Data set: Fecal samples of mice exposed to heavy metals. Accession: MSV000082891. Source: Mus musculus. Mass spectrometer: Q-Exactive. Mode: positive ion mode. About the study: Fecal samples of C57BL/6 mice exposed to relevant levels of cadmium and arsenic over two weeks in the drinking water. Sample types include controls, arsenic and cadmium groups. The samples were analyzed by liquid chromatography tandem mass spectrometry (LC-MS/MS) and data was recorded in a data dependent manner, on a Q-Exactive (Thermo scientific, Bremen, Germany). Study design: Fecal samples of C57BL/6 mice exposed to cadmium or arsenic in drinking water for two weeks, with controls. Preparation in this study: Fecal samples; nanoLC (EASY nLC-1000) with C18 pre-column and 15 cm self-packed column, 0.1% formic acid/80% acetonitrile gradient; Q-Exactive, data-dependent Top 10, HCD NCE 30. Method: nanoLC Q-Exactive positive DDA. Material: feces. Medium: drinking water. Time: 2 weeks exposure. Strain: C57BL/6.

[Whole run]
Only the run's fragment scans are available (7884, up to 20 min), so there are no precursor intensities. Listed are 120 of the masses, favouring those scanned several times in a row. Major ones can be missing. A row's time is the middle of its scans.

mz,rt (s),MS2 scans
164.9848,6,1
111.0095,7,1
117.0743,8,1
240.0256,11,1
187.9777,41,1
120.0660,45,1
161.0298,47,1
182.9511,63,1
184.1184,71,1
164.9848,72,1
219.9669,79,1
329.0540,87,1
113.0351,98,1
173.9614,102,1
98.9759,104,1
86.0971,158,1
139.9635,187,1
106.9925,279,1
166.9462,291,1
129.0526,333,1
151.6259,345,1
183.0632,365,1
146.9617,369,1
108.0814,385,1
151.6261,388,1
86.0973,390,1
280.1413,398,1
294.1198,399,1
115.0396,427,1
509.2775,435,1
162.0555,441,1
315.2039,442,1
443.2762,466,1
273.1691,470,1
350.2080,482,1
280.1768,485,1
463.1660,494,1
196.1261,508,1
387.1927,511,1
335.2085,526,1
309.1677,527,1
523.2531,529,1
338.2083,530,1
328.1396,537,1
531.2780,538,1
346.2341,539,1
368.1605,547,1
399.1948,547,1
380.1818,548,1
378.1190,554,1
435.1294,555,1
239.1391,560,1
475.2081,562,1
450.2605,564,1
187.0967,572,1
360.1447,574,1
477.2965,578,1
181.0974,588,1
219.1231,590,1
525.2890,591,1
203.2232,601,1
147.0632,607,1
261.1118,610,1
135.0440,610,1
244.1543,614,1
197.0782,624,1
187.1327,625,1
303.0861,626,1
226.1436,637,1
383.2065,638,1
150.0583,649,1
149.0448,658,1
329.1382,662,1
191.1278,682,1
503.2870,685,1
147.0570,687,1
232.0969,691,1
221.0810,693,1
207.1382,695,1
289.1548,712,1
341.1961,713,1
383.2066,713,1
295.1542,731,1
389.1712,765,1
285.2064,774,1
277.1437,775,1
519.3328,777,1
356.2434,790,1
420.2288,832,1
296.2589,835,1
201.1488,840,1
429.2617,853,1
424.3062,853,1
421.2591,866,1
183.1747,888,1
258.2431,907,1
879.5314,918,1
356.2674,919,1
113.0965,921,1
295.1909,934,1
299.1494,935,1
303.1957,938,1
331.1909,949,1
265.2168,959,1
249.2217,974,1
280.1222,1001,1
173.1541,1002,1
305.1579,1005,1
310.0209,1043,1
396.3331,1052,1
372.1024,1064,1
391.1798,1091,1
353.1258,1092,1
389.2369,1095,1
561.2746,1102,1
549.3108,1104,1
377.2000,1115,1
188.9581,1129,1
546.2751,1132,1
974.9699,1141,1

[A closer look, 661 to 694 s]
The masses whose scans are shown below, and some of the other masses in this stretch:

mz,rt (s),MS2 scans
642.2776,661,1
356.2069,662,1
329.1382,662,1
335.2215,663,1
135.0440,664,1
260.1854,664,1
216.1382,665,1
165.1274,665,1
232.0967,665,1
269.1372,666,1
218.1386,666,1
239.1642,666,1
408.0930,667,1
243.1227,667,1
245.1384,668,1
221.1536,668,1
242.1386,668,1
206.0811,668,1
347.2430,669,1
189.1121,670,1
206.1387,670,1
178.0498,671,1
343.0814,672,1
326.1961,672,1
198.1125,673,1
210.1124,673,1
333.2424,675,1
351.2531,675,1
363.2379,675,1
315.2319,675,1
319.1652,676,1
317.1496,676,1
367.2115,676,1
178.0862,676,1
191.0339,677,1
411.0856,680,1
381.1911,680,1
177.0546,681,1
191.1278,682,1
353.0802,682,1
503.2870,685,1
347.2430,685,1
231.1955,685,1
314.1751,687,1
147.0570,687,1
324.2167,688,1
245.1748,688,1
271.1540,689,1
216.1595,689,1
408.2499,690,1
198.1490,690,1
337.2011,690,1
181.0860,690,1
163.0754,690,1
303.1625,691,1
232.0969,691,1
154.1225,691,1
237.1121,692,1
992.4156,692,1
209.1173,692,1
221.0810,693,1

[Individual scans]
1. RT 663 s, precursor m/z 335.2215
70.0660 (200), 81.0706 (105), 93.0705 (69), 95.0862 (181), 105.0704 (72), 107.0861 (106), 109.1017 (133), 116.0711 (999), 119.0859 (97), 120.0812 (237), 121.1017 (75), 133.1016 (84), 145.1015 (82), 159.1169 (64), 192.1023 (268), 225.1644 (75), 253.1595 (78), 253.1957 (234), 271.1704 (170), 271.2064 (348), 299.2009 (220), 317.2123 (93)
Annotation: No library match. No formula scored well. Precursor loses 2 H2O to 299.2009, CH2O2 + H2O to 271.2064. Low-mass fragments fit 159.1169 C12H15+, 145.1015 C11H13+, 133.1016 C10H13+, 121.1017 C9H13+, 120.0812 C8H10N+, 119.0859 C9H11+, 116.0711 C5H10NO2+, 109.1017 C8H13+, 107.0861 C8H11+, 105.0704 C8H9+, 95.0862 C7H11+, 93.0705 C7H9+, 81.0706 C6H9+, 70.0660 C4H8N+.

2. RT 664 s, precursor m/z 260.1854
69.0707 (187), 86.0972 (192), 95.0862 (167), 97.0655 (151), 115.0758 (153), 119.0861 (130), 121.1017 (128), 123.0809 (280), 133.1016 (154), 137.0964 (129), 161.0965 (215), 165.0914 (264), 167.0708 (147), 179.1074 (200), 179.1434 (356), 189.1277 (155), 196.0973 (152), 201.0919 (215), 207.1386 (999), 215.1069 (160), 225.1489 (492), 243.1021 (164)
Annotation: Ion formula probably C13H26NO4+. Confidence 0.81.
Peak assignments: 225.1489: C13H21O3+ (H2O + NH3 lost); 207.1386: C13H19O2+ (2 H2O + NH3 lost); 189.1277: C13H17O+; 179.1434: C12H19O+; 179.1074: C11H15O2+; 165.0914: C10H13O2+; 161.0965: C11H13O+; 137.0964: C9H13O+; 133.1016: C10H13+; 123.0809: C8H11O+; 121.1017: C9H13+; 119.0861: C9H11+; 115.0758: C6H11O2+ (C7H15NO2 lost); 97.0655: C6H9O+ (C7H17NO3 lost); 95.0862: C7H11+ (C6H15NO4 lost); 86.0972: C5H12N+ (C8H14O4 lost); 69.0707: C5H9+ (C8H17NO4 lost)

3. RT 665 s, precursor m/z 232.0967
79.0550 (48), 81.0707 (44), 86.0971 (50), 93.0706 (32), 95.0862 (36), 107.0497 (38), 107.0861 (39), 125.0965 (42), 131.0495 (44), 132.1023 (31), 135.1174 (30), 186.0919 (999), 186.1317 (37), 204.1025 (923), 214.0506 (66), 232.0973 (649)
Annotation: Ion formula C13H14NO3+; adduct and structure open. Confidence 0.92.
Peak assignments: 232.0973: C13H14NO3+ (precursor); 204.1025: C12H14NO2+ (CO lost); 186.0919: C12H12NO+ (CH2O2 lost); 131.0495: C9H7O+ (C4H7NO2 lost); 81.0707: C6H9+ (C7H5NO3 lost); 79.0550: C6H7+ (C7H7NO3 lost)

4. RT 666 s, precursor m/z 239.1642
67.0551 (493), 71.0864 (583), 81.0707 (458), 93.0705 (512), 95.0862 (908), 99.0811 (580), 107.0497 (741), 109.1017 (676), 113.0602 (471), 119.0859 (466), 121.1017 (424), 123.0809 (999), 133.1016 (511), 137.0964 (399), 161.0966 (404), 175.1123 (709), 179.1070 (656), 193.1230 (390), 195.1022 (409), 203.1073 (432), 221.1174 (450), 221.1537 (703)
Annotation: Ion formula C14H23O3+; adduct and structure open. Confidence 0.99.
Peak assignments: 221.1537: C14H21O2+ (H2O lost); 195.1022: C11H15O3+ (C3H8 lost); 193.1230: C12H17O2+ (C2H6O lost); 179.1070: C11H15O2+ (C3H8O lost); 175.1123: C12H15O+; 161.0966: C11H13O+; 137.0964: C9H13O+ (C5H10O2 lost); 133.1016: C10H13+ (C4H10O3 lost); 123.0809: C8H11O+ (C6H12O2 lost); 121.1017: C9H13+ (C5H10O3 lost); 119.0859: C9H11+ (C5H12O3 lost); 113.0602: C6H9O2+ (C8H14O lost); 109.1017: C8H13+ (C6H10O3 lost); 107.0497: C7H7O+ (C7H16O2 lost); 99.0811: C6H11O+ (C8H12O2 lost); 95.0862: C7H11+ (C7H12O3 lost); 93.0705: C7H9+ (C7H14O3 lost); 81.0707: C6H9+ (C8H14O3 lost); 71.0864: C5H11+ (C9H12O3 lost); 67.0551: C5H7+ (C9H16O3 lost)

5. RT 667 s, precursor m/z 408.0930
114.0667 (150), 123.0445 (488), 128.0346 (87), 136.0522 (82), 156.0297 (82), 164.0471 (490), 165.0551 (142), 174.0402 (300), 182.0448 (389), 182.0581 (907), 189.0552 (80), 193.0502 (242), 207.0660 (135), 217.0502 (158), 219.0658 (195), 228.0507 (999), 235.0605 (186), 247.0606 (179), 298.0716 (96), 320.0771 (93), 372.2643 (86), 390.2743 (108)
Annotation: Precursor ion composition C18H18NO10+; no structure assigned.
Peak assignments: 320.0771: C15H14NO7+ (C3H4O3 lost); 298.0716: C16H12NO5+ (C2H6O5 lost); 247.0606: C13H11O5+ (C5H7NO5 lost); 235.0605: C12H11O5+ (C6H7NO5 lost); 228.0507: C9H10NO6+ (C9H8O4 lost); 219.0658: C12H11O4+ (C6H7NO6 lost); 217.0502: C12H9O4+ (C6H9NO6 lost); 207.0660: C11H11O4+; 193.0502: C10H9O4+; 189.0552: C11H9O3+; 182.0581: C9H10O4+•; 182.0448: C8H8NO4+; 174.0402: C6H8NO5+; 165.0551: C9H9O3+; 164.0471: C9H8O3+•; 156.0297: C6H6NO4+; 128.0346: C5H6NO3+; 123.0445: C7H7O2+

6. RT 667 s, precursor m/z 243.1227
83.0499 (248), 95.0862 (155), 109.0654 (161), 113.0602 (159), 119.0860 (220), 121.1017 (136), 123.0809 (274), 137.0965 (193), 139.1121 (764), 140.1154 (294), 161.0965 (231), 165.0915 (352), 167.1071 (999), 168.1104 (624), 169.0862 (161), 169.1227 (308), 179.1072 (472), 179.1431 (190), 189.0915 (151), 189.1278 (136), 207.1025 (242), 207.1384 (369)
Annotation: C12H19O5+; most likely C12H18O5 as [M+H]+. No structure assigned. Confidence 0.96.
Peak assignments: 207.1025: C12H15O3+ (2 H2O lost); 189.0915: C12H13O2+ (3 H2O lost); 179.1072: C11H15O2+ (CH2O2 + H2O lost); 169.1227: C10H17O2+ (C2H2O3 lost); 169.0862: C9H13O3+ (C3H6O2 lost); 167.1071: C10H15O2+ (C2H4O3 lost); 165.0915: C10H13O2+ (C2H6O3 lost); 161.0965: C11H13O+; 139.1121: C9H15O+ (C3H4O4 lost); 137.0965: C9H13O+ (C3H6O4 lost); 123.0809: C8H11O+ (C4H8O4 lost); 121.1017: C9H13+ (C3H6O5 lost); 119.0860: C9H11+ (C3H8O5 lost); 113.0602: C6H9O2+ (C6H10O3 lost); 109.0654: C7H9O+ (C5H10O4 lost); 95.0862: C7H11+ (C5H8O5 lost); 83.0499: C5H7O+ (C7H12O4 lost)

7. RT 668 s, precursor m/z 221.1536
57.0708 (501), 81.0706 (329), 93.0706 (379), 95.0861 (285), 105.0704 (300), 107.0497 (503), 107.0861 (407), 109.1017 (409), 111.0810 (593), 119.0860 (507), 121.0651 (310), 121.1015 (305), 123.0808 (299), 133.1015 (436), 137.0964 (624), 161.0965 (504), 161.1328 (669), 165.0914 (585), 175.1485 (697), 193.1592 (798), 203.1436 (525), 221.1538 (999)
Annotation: Ion formula C14H21O2+; adduct and structure open. Confidence 1.00.
Peak assignments: 221.1538: C14H21O2+ (precursor); 203.1436: C14H19O+ (H2O lost); 193.1592: C13H21O+ (CO lost); 175.1485: C13H19+ (CH2O2 lost); 165.0914: C10H13O2+ (C4H8 lost); 161.1328: C12H17+ (C2H4O2 lost); 161.0965: C11H13O+ (C3H8O lost); 137.0964: C9H13O+ (C5H8O lost); 133.1015: C10H13+ (C4H8O2 lost); 123.0808: C8H11O+ (C6H10O lost); 121.1015: C9H13+ (C5H8O2 lost); 121.0651: C8H9O+ (C6H12O lost); 119.0860: C9H11+ (C5H10O2 lost); 111.0810: C7H11O+ (C7H10O lost); 109.1017: C8H13+ (C6H8O2 lost); 107.0861: C8H11+ (C6H10O2 lost); 107.0497: C7H7O+ (C7H14O lost); 105.0704: C8H9+ (C6H12O2 lost); 95.0861: C7H11+ (C7H10O2 lost); 93.0706: C7H9+ (C7H12O2 lost); 81.0706: C6H9+ (C8H12O2 lost); 57.0708: C4H9+ (C10H12O2 lost)

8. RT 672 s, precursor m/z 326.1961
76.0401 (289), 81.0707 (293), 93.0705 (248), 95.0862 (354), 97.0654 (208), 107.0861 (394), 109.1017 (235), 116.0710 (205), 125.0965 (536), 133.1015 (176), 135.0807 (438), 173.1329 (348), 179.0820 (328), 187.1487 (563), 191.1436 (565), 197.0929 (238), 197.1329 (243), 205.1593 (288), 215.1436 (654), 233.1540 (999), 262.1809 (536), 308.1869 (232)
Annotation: Ion formula C17H28NO5+; adduct and structure open. Confidence 0.98.
Peak assignments: 308.1869: C17H26NO4+ (H2O lost); 262.1809: C16H24NO2+ (CH2O2 + H2O lost); 233.1540: C15H21O2+ (C2H7NO3 lost); 215.1436: C15H19O+; 205.1593: C14H21O+ (C3H7NO4 lost); 197.1329: C15H17+; 191.1436: C13H19O+ (C4H9NO4 lost); 187.1487: C14H19+ (C3H9NO5 lost); 173.1329: C13H17+ (C4H11NO5 lost); 135.0807: C9H11O+ (C8H17NO4 lost); 133.1015: C10H13+ (C7H15NO5 lost); 125.0965: C8H13O+; 116.0710: C5H10NO2+; 109.1017: C8H13+; 107.0861: C8H11+; 97.0654: C6H9O+; 95.0862: C7H11+; 93.0705: C7H9+; 81.0707: C6H9+; 76.0401: C2H6NO2+

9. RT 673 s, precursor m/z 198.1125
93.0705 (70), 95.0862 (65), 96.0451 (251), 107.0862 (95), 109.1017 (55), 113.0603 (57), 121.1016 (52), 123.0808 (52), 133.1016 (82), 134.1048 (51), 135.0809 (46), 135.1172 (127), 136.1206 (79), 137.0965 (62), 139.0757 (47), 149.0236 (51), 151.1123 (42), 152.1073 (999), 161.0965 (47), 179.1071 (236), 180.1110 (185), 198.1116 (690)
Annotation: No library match. Candidate ion formulas, none certain: C10H16NO3+ 0.87. If right, neutral C10H15NO3, [M+H]+. If C10H16NO3+: peaks explained: 152.1073 C9H14NO+, 139.0757 C8H11O2+, 137.0965 C9H13O+, 135.0809 C9H11O+, 123.0808 C8H11O+, 121.1016 C9H13+, 113.0603 C6H9O2+, 109.1017 C8H13+, 107.0862 C8H11+, 96.0451 C5H6NO+, 95.0862 C7H11+, 93.0705 C7H9+. Precursor loses CH2O2 to 152.1073.

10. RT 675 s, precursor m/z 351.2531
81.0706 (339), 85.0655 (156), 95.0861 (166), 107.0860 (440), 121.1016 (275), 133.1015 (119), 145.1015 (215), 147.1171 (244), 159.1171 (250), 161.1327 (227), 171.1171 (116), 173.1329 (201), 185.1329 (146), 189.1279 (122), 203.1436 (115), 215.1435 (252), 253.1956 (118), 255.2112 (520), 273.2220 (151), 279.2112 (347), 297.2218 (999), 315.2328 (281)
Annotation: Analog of Alfaxalone (CC(=O)C1CCC2C3CCC4CC(O)CCC4(C)C3C(=O)CC12C); mass difference +18.0106, +H2O. Ion formula C21H35O4+. The link is tentative.
Peak assignments: 315.2328: C21H31O2+ (2 H2O lost); 297.2218: C21H29O+ (3 H2O lost); 279.2112: C21H27+; 273.2220: C19H29O+ (C2H6O3 lost); 255.2112: C19H27+; 203.1436: C14H19O+ (C7H16O3 lost); 189.1279: C13H17O+ (C8H18O3 lost); 185.1329: C14H17+; 173.1329: C13H17+ (C8H18O4 lost); 171.1171: C13H15+; 159.1171: C12H15+ (C9H20O4 lost); 147.1171: C11H15+; 145.1015: C11H13+; 133.1015: C10H13+; 121.1016: C9H13+; 107.0860: C8H11+; 95.0861: C7H11+; 85.0655: C5H9O+; 81.0706: C6H9+

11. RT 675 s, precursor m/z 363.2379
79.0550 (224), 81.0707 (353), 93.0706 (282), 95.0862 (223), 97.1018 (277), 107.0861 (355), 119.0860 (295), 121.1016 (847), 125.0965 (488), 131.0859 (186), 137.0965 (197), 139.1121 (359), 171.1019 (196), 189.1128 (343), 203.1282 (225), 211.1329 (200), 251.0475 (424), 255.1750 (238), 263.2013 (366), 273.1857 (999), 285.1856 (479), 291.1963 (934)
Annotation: C18H35O7+; most likely C18H34O7 as [M+H]+. No structure assigned. Confidence 0.97.
Peak assignments: 291.1963: C18H27O3+; 273.1857: C18H25O2+; 263.2013: C17H27O2+; 203.1282: C10H19O4+ (C8H16O3 lost); 189.1128: C9H17O4+ (C9H18O3 lost); 171.1019: C9H15O3+ (C9H20O4 lost); 139.1121: C9H15O+; 137.0965: C9H13O+; 131.0859: C10H11+; 125.0965: C8H13O+; 121.1016: C9H13+; 119.0860: C9H11+; 107.0861: C8H11+; 97.1018: C7H13+; 95.0862: C7H11+; 93.0706: C7H9+; 81.0707: C6H9+; 79.0550: C6H7+

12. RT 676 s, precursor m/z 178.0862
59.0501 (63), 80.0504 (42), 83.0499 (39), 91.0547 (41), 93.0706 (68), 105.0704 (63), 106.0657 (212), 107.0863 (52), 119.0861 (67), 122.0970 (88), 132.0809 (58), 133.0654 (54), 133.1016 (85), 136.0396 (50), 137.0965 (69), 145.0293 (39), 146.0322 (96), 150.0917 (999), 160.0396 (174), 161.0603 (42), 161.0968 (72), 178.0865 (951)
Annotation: Ion formula C10H12NO2+; adduct and structure open. Confidence 1.00.
Peak assignments: 178.0865: C10H12NO2+ (precursor); 161.0603: C10H9O2+ (NH3 lost); 150.0917: C9H12NO+ (CO lost); 136.0396: C7H6NO2+ (C3H6 lost); 133.0654: C9H9O+ (CH3NO lost); 132.0809: C9H10N+ (CH2O2 lost); 122.0970: C8H12N+ (C2O2 lost); 119.0861: C9H11+ (CHNO2 lost); 107.0863: C8H11+ (C2HNO2 lost); 106.0657: C7H8N+ (C3H4O2 lost); 105.0704: C8H9+ (C2H3NO2 lost); 93.0706: C7H9+ (C3H3NO2 lost); 91.0547: C7H7+ (C3H5NO2 lost); 80.0504: C5H6N+ (C5H6O2 lost); 59.0501: C3H7O+ (C7H5NO lost)

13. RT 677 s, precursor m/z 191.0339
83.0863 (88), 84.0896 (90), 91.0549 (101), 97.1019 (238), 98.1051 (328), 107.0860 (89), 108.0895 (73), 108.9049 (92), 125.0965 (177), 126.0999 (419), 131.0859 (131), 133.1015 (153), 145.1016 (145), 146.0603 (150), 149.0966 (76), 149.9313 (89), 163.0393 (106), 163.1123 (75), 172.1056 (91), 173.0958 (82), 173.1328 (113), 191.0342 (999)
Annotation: Ion formula probably C10H7O4+. A better scan would help confirm this. Some main peaks are unassigned, so the spectrum may be mixed.

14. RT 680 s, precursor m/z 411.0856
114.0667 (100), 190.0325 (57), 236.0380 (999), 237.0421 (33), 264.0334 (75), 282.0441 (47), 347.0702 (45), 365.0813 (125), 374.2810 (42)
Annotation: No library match. No formula scored well. Precursor loses CH2O2 to 365.0813. Low-mass fragments fit 114.0667 C4H8N3O+.

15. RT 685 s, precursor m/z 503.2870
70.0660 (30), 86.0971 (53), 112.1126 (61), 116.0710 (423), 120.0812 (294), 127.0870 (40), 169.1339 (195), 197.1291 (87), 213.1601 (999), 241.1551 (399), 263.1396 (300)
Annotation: Ion formula C26H39N4O6+; adduct and structure open. Confidence 0.96.
Peak assignments: 263.1396: C14H19N2O3+; 241.1551: C12H21N2O3+; 213.1601: C11H21N2O2+; 197.1291: C10H17N2O2+; 169.1339: C9H17N2O+; 127.0870: C6H11N2O+; 120.0812: C8H10N+; 116.0710: C5H10NO2+; 112.1126: C7H14N+; 86.0971: C5H12N+

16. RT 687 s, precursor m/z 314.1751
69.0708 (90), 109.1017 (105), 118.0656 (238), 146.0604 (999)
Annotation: Ion formula C19H24NO3+; adduct and structure open. Confidence 0.98.
Peak assignments: 146.0604: C9H8NO+ (C10H16O2 lost); 118.0656: C8H8N+ (C11H16O3 lost); 109.1017: C8H13+; 69.0708: C5H9+

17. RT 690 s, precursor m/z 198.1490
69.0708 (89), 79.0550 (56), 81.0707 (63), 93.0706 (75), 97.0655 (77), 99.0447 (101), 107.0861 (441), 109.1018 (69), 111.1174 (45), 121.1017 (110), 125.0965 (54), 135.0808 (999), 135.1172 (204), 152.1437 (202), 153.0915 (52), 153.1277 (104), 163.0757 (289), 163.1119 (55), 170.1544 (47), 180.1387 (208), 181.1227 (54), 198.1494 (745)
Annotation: Ion formula C11H20NO2+; adduct and structure open. Confidence 0.97.
Peak assignments: 198.1494: C11H20NO2+ (precursor); 181.1227: C11H17O2+ (NH3 lost); 180.1387: C11H18NO+ (H2O lost); 170.1544: C10H20NO+ (CO lost); 163.1119: C11H15O+ (H2O + NH3 lost); 153.1277: C10H17O+ (CH3NO lost); 153.0915: C9H13O2+ (C2H7N lost); 152.1437: C10H18N+ (CH2O2 lost); 135.1172: C10H15+ (CH5NO2 lost); 135.0808: C9H11O+; 125.0965: C8H13O+ (C3H7NO lost); 121.1017: C9H13+ (C2H7NO2 lost); 111.1174: C8H15+ (C3H5NO2 lost); 109.1018: C8H13+ (C3H7NO2 lost); 107.0861: C8H11+ (C3H9NO2 lost); 99.0447: C5H7O2+ (C6H13N lost); 97.0655: C6H9O+ (C5H11NO lost); 93.0706: C7H9+ (C4H11NO2 lost); 81.0707: C6H9+ (C5H11NO2 lost); 79.0550: C6H7+ (C5H13NO2 lost); 69.0708: C5H9+ (C6H11NO2 lost)

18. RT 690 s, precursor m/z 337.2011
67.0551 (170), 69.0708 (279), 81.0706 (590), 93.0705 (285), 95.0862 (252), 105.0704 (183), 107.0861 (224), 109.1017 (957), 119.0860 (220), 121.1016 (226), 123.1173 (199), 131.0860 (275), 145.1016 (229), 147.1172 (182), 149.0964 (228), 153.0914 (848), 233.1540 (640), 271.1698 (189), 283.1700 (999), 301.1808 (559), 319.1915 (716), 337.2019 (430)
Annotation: Ion formula C19H29O5+; adduct and structure open. Confidence 0.98.
Peak assignments: 337.2019: C19H29O5+ (precursor); 319.1915: C19H27O4+ (H2O lost); 301.1808: C19H25O3+ (2 H2O lost); 283.1700: C19H23O2+ (3 H2O lost); 271.1698: C18H23O2+; 233.1540: C15H21O2+ (C4H8O3 lost); 153.0914: C9H13O2+ (C10H16O3 lost); 149.0964: C10H13O+ (C9H16O4 lost); 147.1172: C11H15+ (C8H14O5 lost); 145.1016: C11H13+ (C8H16O5 lost); 131.0860: C10H11+; 123.1173: C9H15+; 121.1016: C9H13+; 119.0860: C9H11+; 109.1017: C8H13+; 107.0861: C8H11+; 105.0704: C8H9+; 95.0862: C7H11+; 93.0705: C7H9+; 81.0706: C6H9+; 69.0708: C5H9+; 67.0551: C5H7+

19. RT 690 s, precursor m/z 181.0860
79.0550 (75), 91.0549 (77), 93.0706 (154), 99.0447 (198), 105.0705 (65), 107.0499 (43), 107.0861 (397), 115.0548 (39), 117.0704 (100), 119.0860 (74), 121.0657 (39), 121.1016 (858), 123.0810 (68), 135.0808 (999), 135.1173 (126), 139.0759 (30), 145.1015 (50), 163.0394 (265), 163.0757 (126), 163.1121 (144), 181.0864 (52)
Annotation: Ion formula C10H13O3+; adduct and structure open. Confidence 1.00.
Peak assignments: 181.0864: C10H13O3+ (precursor); 163.0757: C10H11O2+ (H2O lost); 135.0808: C9H11O+ (CH2O2 lost); 123.0810: C8H11O+ (C2H2O2 lost); 119.0860: C9H11+ (CH2O3 lost); 117.0704: C9H9+ (CH2O2 + H2O lost); 107.0861: C8H11+ (C2H2O3 lost); 107.0499: C7H7O+ (C3H6O2 lost); 105.0705: C8H9+ (C2H4O3 lost); 99.0447: C5H7O2+ (C5H6O lost); 93.0706: C7H9+ (C3H4O3 lost); 91.0549: C7H7+ (C3H6O3 lost); 79.0550: C6H7+ (C4H6O3 lost)

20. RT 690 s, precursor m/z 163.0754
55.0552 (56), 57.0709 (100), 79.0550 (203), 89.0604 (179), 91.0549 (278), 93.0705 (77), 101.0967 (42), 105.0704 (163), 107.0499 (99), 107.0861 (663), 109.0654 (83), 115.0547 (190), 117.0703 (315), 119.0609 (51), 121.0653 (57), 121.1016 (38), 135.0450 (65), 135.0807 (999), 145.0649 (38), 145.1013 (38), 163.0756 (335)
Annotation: Ion formula C10H11O2+; adduct and structure open. Confidence 1.00.
Peak assignments: 163.0756: C10H11O2+ (precursor); 135.0807: C9H11O+ (CO lost); 135.0450: C8H7O2+ (C2H4 lost); 121.0653: C8H9O+ (C2H2O lost); 117.0703: C9H9+ (CH2O2 lost); 115.0547: C9H7+ (CH4O2 lost); 109.0654: C7H9O+ (C3H2O lost); 107.0861: C8H11+ (C2O2 lost); 107.0499: C7H7O+ (C3H4O lost); 105.0704: C8H9+ (C2H2O2 lost); 93.0705: C7H9+ (C3H2O2 lost); 91.0549: C7H7+ (C3H4O2 lost); 79.0550: C6H7+ (C4H4O2 lost); 55.0552: C4H7+ (C6H4O2 lost)

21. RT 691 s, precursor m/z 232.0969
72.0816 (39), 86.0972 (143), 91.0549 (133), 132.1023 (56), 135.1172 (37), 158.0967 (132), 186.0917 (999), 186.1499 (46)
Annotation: Ion formula C13H14NO3+; adduct and structure open. Confidence 0.99.
Peak assignments: 186.0917: C12H12NO+ (CH2O2 lost); 158.0967: C11H12N+ (C2H2O3 lost); 91.0549: C7H7+ (C6H7NO3 lost)

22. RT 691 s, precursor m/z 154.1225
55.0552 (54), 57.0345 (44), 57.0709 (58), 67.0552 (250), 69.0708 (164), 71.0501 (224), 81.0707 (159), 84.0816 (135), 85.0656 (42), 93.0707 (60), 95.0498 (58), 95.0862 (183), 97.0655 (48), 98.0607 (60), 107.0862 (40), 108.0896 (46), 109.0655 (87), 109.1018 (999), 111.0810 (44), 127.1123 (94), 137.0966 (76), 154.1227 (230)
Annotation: Ion formula C9H16NO+; adduct and structure open. Confidence 0.99.
Peak assignments: 154.1227: C9H16NO+ (precursor); 137.0966: C9H13O+ (NH3 lost); 127.1123: C8H15O+ (HCN lost); 111.0810: C7H11O+ (C2H5N lost); 109.1018: C8H13+ (CH3NO lost); 109.0655: C7H9O+ (C2H7N lost); 98.0607: C5H8NO+ (C4H8 lost); 97.0655: C6H9O+ (C3H7N lost); 95.0862: C7H11+ (C2H5NO lost); 95.0498: C6H7O+ (C3H9N lost); 93.0707: C7H9+ (C2H7NO lost); 85.0656: C5H9O+ (C4H7N lost); 84.0816: C5H10N+ (C4H6O lost); 81.0707: C6H9+ (C3H7NO lost); 71.0501: C4H7O+ (C5H9N lost); 69.0708: C5H9+ (C4H7NO lost); 67.0552: C5H7+ (C4H9NO lost); 57.0709: C4H9+ (C5H7NO lost); 57.0345: C3H5O+ (C6H11N lost); 55.0552: C4H7+ (C5H9NO lost)

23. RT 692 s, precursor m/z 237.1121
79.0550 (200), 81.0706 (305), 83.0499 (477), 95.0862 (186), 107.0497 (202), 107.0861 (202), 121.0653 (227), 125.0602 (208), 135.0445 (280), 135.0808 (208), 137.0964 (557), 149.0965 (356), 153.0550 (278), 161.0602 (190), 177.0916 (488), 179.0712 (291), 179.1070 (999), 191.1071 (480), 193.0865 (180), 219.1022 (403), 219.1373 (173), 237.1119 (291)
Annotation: C13H17O4+; most likely C13H16O4 as [M+H]+. No structure assigned. Confidence 0.75.
Chance of each structure for C13H16O4 [M+H]+: 0.17 CC1(C)CC(=O)C2=C(C1)OC1OC(=O)CC21C; 0.07 CC1(C)CC(=O)C2=C(C1)OC1(C)OC(=O)CC21; 0.76 none of these
Peak assignments: 237.1119: C13H17O4+ (precursor); 219.1022: C13H15O3+ (H2O lost); 193.0865: C11H13O3+ (C2H4O lost); 191.1071: C12H15O2+ (CH2O2 lost); 179.1070: C11H15O2+ (C2H2O2 lost); 179.0712: C10H11O3+ (C3H6O lost); 177.0916: C11H13O2+ (C2H4O2 lost); 161.0602: C10H9O2+ (C3H8O2 lost); 153.0550: C8H9O3+ (C5H8O lost); 149.0965: C10H13O+ (C3H4O3 lost); 137.0964: C9H13O+ (C4H4O3 lost); 135.0808: C9H11O+ (C4H6O3 lost); 135.0445: C8H7O2+ (C5H10O2 lost); 125.0602: C7H9O2+ (C6H8O2 lost); 121.0653: C8H9O+ (C5H8O3 lost); 107.0861: C8H11+ (C5H6O4 lost); 107.0497: C7H7O+ (C6H10O3 lost); 95.0862: C7H11+ (C6H6O4 lost); 83.0499: C5H7O+ (C8H10O3 lost); 81.0706: C6H9+ (C7H8O4 lost); 79.0550: C6H7+ (C7H10O4 lost)

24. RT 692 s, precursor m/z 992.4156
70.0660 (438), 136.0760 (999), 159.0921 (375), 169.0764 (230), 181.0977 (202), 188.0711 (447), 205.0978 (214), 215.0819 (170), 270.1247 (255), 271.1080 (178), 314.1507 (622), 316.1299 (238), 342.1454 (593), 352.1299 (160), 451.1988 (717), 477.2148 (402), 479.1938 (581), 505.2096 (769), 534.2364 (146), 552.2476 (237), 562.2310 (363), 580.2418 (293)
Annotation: C50H57N9O13, [M+H]+: Legumenin or an isomer (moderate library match). c1c2c3ccccc3n1C1NC(=O)C(Cc3ccc(O)cc3)NC(=O)C3CCCN3C(=O)C3CC(Oc4ccc(cc4)CC(NC(=O)C(C(C)C)NC1=O)C(=O)NC(C(C)O)C(=O)NC(C(=O)O)C2)C(=O)N3.
Peak assignments: 316.1299: C16H18N3O4+; 314.1507: C17H20N3O3+; 270.1247: C15H16N3O2+; 205.0978: C11H13N2O2+; 188.0711: C11H10NO2+; 181.0977: C9H13N2O2+; 169.0764: C11H9N2+; 159.0921: C10H11N2+; 136.0760: C8H10NO+; 70.0660: C4H8N+

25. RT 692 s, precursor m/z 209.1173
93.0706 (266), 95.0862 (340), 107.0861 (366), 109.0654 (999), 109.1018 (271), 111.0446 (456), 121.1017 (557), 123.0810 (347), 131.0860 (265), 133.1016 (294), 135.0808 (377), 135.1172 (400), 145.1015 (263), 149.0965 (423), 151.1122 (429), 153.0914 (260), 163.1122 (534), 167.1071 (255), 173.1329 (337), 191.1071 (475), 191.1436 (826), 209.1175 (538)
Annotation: Ion formula C12H17O3+; adduct and structure open. Confidence 0.99.
Peak assignments: 209.1175: C12H17O3+ (precursor); 191.1071: C12H15O2+ (H2O lost); 167.1071: C10H15O2+ (C2H2O lost); 163.1122: C11H15O+ (CH2O2 lost); 153.0914: C9H13O2+ (C3H4O lost); 151.1122: C10H15O+ (C2H2O2 lost); 149.0965: C10H13O+ (C2H4O2 lost); 145.1015: C11H13+ (CH2O2 + H2O lost); 135.1172: C10H15+ (C2H2O3 lost); 135.0808: C9H11O+ (C3H6O2 lost); 133.1016: C10H13+ (C2H4O3 lost); 131.0860: C10H11+ (C2H6O3 lost); 123.0810: C8H11O+ (C4H6O2 lost); 121.1017: C9H13+ (C3H4O3 lost); 111.0446: C6H7O2+ (C6H10O lost); 109.1018: C8H13+ (C4H4O3 lost); 109.0654: C7H9O+ (C5H8O2 lost); 107.0861: C8H11+ (C4H6O3 lost); 95.0862: C7H11+ (C5H6O3 lost); 93.0706: C7H9+ (C5H8O3 lost)

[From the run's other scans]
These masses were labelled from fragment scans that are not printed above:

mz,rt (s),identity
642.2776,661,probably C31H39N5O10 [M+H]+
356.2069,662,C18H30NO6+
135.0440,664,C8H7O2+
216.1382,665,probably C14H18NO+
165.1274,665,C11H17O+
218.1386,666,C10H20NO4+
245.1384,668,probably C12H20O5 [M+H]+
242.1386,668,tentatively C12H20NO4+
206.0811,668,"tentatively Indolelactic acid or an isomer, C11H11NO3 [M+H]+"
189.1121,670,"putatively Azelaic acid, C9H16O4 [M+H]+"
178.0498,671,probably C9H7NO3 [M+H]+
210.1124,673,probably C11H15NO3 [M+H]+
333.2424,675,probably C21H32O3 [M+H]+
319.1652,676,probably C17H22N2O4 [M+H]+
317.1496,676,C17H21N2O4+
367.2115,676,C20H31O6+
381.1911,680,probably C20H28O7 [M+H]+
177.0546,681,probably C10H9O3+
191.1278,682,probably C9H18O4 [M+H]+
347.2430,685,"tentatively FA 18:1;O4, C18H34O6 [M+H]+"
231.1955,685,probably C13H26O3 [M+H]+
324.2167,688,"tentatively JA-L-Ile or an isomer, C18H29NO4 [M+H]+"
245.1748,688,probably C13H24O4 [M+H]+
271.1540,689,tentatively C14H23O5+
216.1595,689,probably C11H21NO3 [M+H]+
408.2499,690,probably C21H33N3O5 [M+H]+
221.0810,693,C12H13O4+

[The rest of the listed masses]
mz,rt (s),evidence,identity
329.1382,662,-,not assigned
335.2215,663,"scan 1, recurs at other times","not assigned (perhaps background, or a peak's tail)"
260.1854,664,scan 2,tentatively C13H26NO4+
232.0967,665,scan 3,C13H14NO3+
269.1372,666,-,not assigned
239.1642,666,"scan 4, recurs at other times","C14H23O3+ (perhaps background, or a peak's tail)"
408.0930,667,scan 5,C18H18NO10+
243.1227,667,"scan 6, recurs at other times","probably C12H18O5 [M+H]+ (perhaps background, or a peak's tail)"
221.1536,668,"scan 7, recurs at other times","C14H21O2+ (perhaps background, or a peak's tail)"
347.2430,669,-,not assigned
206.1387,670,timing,probably [M+NH4]+ of the molecule that gives 189.1121 (putatively Azelaic acid)
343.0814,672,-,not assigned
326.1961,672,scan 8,C17H28NO5+
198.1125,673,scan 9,not assigned
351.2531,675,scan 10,C21H35O4+
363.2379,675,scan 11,probably C18H34O7 [M+H]+
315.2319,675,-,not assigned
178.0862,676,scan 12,C10H12NO2+
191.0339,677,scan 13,tentatively C10H7O4+ (the spectrum may be mixed)
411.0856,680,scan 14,not assigned
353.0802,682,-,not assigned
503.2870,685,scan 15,C26H39N4O6+
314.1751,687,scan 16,C19H24NO3+
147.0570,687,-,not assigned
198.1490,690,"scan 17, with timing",probably [M+H-H2O]+ of the molecule that gives 216.1595 (C11H21NO3)
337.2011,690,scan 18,C19H29O5+
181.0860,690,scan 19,C10H13O3+
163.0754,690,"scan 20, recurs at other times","C10H11O2+ (perhaps background, or a peak's tail)"
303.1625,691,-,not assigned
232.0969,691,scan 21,C13H14NO3+
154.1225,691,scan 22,C9H16NO+
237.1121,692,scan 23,probably C13H16O4 [M+H]+
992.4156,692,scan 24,"tentatively Legumenin or an isomer, C50H57N9O13 [M+H]+"
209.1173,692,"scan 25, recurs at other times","C12H17O3+ (perhaps background, or a peak's tail)"

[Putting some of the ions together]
- At 670 s, 2 masses probably come from one molecule, putatively Azelaic acid (C9H16O4): 189.1121 [M+H]+ and 206.1387 [M+NH4]+.
- At 689 s, 2 masses probably come from one molecule, C11H21NO3: 216.1595 [M+H]+ and 198.1490 [M+H-H2O]+.